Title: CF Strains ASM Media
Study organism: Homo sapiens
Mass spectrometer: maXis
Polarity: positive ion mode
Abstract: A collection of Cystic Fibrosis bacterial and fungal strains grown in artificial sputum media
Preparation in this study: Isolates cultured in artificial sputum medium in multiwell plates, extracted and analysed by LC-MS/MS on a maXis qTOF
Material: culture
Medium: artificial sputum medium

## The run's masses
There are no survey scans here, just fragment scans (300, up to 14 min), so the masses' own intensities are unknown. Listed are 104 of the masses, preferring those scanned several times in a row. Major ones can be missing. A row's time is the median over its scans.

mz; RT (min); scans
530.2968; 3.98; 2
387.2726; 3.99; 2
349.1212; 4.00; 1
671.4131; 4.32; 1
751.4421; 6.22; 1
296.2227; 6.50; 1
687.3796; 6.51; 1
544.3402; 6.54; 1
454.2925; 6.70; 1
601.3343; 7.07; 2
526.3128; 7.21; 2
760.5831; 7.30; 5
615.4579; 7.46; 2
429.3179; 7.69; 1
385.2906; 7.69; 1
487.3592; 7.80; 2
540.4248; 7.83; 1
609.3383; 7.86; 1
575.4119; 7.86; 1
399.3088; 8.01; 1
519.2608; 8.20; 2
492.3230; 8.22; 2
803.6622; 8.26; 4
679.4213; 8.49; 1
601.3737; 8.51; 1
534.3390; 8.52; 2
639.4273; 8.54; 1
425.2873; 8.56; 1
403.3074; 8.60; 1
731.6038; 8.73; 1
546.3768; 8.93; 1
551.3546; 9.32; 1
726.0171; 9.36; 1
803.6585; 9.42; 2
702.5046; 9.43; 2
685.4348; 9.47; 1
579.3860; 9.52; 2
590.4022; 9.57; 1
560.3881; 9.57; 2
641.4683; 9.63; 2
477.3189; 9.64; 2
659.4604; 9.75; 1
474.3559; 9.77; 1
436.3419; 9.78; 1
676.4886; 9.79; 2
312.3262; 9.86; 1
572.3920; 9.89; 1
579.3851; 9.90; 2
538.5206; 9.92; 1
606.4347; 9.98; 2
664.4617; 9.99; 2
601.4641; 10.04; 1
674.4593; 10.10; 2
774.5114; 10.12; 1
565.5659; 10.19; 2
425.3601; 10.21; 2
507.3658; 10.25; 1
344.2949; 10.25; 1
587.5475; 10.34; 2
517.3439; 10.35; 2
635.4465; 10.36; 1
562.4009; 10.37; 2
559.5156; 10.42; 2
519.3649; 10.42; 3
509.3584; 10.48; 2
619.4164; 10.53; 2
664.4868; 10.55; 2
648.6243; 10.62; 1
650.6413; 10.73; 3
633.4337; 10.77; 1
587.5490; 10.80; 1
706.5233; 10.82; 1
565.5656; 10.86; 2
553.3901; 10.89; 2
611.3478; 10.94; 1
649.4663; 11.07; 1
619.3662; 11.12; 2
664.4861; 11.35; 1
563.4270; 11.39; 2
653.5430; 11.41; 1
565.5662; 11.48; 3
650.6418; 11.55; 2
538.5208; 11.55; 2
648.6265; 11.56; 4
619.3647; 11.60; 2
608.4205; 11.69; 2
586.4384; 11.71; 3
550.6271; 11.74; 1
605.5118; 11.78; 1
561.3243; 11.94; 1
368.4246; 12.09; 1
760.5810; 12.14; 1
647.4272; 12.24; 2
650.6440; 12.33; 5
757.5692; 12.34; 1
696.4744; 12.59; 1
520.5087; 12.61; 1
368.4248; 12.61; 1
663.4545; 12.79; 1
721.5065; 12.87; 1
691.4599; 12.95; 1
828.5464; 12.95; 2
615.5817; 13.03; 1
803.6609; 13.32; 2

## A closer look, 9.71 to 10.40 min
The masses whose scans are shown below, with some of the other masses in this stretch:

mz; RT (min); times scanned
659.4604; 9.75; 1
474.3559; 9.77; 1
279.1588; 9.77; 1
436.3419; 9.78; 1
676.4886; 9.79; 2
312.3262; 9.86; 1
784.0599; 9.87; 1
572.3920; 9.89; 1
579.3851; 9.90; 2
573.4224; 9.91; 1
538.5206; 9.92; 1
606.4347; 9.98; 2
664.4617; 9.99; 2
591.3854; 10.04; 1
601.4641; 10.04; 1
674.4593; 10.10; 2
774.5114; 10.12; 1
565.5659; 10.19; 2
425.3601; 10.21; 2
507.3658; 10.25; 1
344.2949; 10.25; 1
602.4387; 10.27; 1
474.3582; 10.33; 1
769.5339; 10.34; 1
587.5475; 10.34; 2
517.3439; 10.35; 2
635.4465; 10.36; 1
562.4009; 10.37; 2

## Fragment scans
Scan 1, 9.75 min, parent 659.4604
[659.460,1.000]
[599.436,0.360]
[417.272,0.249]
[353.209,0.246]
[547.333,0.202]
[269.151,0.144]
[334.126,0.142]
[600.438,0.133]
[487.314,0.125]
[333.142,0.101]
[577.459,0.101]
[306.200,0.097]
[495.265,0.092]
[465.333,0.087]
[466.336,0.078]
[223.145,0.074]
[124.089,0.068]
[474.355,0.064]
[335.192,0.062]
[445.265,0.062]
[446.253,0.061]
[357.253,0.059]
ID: Ion C36H64N2NaO7+, likely [M+Na]+ of C36H64N2O7; structure open. This scan alone may not settle the call. (p = 0.81).
Peaks: 335.192 C16H28N2NaO4+; 445.265 C23H38N2NaO5+; 446.253 C23H37NNaO6+; 487.314 C26H44N2NaO5+; 547.333 C28H48N2NaO7+; 599.436 C34H60N2NaO5+ (loss of C2H4O2); 659.460 precursor

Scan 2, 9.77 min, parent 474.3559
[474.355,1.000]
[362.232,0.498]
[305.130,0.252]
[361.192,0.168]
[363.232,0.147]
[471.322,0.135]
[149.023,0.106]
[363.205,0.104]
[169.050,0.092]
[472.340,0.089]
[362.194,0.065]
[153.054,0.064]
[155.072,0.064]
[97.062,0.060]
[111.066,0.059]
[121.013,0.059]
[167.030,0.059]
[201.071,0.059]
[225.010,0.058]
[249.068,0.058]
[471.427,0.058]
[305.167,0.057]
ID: Tentative composition C29H48NO4+. This scan alone may not settle the call.

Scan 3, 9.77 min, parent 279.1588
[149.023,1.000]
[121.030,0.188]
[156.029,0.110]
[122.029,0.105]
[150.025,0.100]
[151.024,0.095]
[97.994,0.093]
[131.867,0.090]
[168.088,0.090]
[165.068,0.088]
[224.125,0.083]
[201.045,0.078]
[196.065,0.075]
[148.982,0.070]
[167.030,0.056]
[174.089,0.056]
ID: Ion C16H23O4+, likely [M+H]+ of C16H22O4; structure open. (p = 0.87). Likely class: Benzene and substituted derivatives.
Peaks: 149.023 C8H5O3+
Structure candidates for C16H22O4 [M+H]+, most likely first: Octyl hydrogen phthalate, CCCCCCCCOC(=O)c1ccccc1C(=O)O, p=0.13; Diisobutyl phthalate, CC(C)COC(=O)c1ccccc1C(=O)OCC(C)C, p=0.06; Dibutyl phthalate, CCCCOC(=O)c1ccccc1C(=O)OCCCC, p=0.03; other, p=0.78

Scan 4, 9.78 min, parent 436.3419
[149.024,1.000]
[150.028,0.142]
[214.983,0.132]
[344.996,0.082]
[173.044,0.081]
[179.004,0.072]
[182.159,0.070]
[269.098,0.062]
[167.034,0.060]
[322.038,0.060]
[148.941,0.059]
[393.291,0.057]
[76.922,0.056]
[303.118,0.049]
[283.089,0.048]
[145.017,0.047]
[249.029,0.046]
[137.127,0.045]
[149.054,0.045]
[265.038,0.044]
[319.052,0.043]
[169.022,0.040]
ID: Tentative composition C26H46NO4+. (p = 0.83). Likely class: Benzene and substituted derivatives.
Peaks: 149.024 C8H5O3+; 167.034 C8H7O4+

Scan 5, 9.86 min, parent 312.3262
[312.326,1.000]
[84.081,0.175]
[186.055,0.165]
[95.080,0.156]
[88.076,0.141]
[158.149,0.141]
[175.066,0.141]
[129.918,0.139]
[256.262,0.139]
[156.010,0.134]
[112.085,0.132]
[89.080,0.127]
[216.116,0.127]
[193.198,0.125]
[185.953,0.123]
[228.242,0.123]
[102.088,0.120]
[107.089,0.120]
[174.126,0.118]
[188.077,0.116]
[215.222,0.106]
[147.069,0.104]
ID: Tentative composition C20H42NO+. Some main peaks are unassigned, so the spectrum may be mixed.

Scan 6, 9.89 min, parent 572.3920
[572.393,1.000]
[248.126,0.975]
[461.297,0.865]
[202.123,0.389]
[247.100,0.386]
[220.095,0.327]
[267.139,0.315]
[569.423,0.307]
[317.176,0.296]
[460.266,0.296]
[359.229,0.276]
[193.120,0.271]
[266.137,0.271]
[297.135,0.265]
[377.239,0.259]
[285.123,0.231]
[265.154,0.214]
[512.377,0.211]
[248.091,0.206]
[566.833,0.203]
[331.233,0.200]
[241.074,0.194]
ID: No formula scored well. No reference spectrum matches.

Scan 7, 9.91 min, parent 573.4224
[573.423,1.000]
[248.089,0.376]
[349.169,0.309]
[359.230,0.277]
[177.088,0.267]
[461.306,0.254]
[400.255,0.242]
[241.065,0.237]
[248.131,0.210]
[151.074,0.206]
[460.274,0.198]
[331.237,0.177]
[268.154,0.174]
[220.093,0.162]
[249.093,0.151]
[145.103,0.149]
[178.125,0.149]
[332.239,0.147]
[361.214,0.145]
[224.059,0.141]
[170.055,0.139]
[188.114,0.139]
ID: Tentative composition C32H58N2NaO5+. Another ion of the same compound would help confirm this.

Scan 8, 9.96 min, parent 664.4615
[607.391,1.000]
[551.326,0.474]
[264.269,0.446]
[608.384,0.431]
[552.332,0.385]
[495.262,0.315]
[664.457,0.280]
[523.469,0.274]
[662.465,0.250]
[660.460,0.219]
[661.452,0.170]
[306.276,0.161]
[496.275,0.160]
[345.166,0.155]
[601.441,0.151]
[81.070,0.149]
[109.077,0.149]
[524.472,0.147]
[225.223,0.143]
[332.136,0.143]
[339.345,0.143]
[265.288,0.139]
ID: Tentative composition C42H64O4P+. What was isolated is the M+1 isotope of that ion.

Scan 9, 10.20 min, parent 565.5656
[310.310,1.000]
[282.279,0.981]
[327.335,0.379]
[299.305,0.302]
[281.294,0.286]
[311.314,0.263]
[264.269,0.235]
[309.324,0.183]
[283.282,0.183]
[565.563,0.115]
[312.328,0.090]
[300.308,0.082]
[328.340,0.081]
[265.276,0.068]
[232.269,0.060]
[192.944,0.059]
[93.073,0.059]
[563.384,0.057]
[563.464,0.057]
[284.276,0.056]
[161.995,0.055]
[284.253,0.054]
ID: [M+H]+ of C36H72N2O2; probably N-[2-(hexadecanoylamino)ethyl]octadecanamide, CCCCCCCCCCCCCCCCCC(=O)NCCNC(=O)CCCCCCCCCCCCCCC or a near isomer. (p = 0.70).
Peaks: 264.269 C18H34N+; 281.294 C18H37N2+; 282.279 C18H36NO+; 299.305 C18H39N2O+; 309.324 C20H41N2+; 310.310 C20H40NO+; 312.328 C20H42NO+; 327.335 C20H43N2O+; 565.563 precursor

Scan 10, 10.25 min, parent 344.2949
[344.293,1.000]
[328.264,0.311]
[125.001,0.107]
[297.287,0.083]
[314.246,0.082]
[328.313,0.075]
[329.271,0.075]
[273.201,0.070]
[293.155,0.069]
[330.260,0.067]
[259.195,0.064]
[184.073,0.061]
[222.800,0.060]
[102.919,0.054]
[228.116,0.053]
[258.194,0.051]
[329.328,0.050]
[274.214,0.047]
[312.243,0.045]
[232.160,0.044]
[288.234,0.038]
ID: Tentative composition C23H38NO+. This scan alone may not settle the call.

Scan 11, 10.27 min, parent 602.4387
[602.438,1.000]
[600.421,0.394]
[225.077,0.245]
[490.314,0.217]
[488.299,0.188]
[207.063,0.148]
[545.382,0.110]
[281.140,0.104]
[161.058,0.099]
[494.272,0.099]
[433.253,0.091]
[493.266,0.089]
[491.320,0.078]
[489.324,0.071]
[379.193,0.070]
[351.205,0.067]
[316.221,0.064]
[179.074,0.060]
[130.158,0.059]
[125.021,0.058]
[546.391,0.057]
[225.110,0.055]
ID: Low-mass fragments fit 130.158 C8H20N+. No formula scored well. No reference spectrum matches.

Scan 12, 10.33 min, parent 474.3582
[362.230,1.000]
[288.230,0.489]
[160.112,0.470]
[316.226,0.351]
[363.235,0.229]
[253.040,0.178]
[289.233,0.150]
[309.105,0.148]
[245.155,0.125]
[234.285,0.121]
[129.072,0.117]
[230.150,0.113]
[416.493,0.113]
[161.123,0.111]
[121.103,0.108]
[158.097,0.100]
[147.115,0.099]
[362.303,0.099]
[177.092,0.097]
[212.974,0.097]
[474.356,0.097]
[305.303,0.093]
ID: Tentative composition C29H48NO4+. (p = 0.80).
Peaks: 121.103 C9H13+; 158.097 C11H12N+; 160.112 C11H14N+; 177.092 C11H13O2+; 245.155 C16H21O2+; 316.226 C20H30NO2+; 362.230 C21H32NO4+; 362.303 C23H40NO2+; 474.356 precursor

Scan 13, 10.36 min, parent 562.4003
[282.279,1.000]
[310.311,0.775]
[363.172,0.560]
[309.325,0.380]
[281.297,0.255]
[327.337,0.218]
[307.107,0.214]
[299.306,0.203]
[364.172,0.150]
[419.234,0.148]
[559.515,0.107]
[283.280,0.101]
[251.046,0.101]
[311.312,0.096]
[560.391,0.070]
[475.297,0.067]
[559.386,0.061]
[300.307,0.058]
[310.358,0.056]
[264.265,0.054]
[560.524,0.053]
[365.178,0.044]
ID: Tentative composition C33H57NO4P+. (p = 0.52).
Peaks: 251.046 C12H12O4P+; 282.279 C18H36NO+; 307.107 C16H20O4P+; 310.311 C20H40NO+; 363.172 C20H28O4P+; 419.234 C24H36O4P+; 475.297 C28H44O4P+ (loss of C5H13N)
Structure candidates for C33H53O4P [M+NH4]+, most likely first: bis(2,4-ditert-butylphenyl) pentyl phosphate, CCCCCOP(=O)(Oc1ccc(C(C)(C)C)cc1C(C)(C)C)Oc1ccc(C(C)(C)C)cc1C(C)(C)C, p=0.12; other, p=0.88

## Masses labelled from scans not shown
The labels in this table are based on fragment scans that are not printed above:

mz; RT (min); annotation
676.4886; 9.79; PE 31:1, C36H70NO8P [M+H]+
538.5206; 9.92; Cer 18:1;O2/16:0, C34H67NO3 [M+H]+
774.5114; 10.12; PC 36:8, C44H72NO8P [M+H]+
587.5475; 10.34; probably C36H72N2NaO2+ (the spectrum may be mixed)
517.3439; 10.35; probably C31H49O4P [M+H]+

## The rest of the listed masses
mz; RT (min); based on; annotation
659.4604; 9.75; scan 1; probably C36H64N2O7 [M+Na]+
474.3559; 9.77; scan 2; tentatively C29H48NO4+
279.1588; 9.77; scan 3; probably C16H22O4 [M+H]+
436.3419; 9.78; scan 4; tentatively C26H46NO4+
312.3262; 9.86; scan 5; tentatively C20H42NO+ (the spectrum may be mixed)
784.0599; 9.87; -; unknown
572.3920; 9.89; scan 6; unknown
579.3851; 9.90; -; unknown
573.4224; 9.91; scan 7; tentatively C32H58N2NaO5+
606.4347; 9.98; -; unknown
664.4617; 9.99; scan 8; perhaps an isotope peak of C42H64O4P+
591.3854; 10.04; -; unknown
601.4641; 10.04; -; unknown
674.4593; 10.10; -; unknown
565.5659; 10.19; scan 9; likely N-[2-(hexadecanoylamino)ethyl]octadecanamide or an isomer, C36H72N2O2 [M+H]+, usually a lab contaminant
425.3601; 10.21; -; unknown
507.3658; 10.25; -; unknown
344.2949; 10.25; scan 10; tentatively C23H38NO+
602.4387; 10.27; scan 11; unknown
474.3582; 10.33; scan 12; tentatively C29H48NO4+
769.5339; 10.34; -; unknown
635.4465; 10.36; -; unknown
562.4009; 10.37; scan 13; tentatively C33H57NO4P+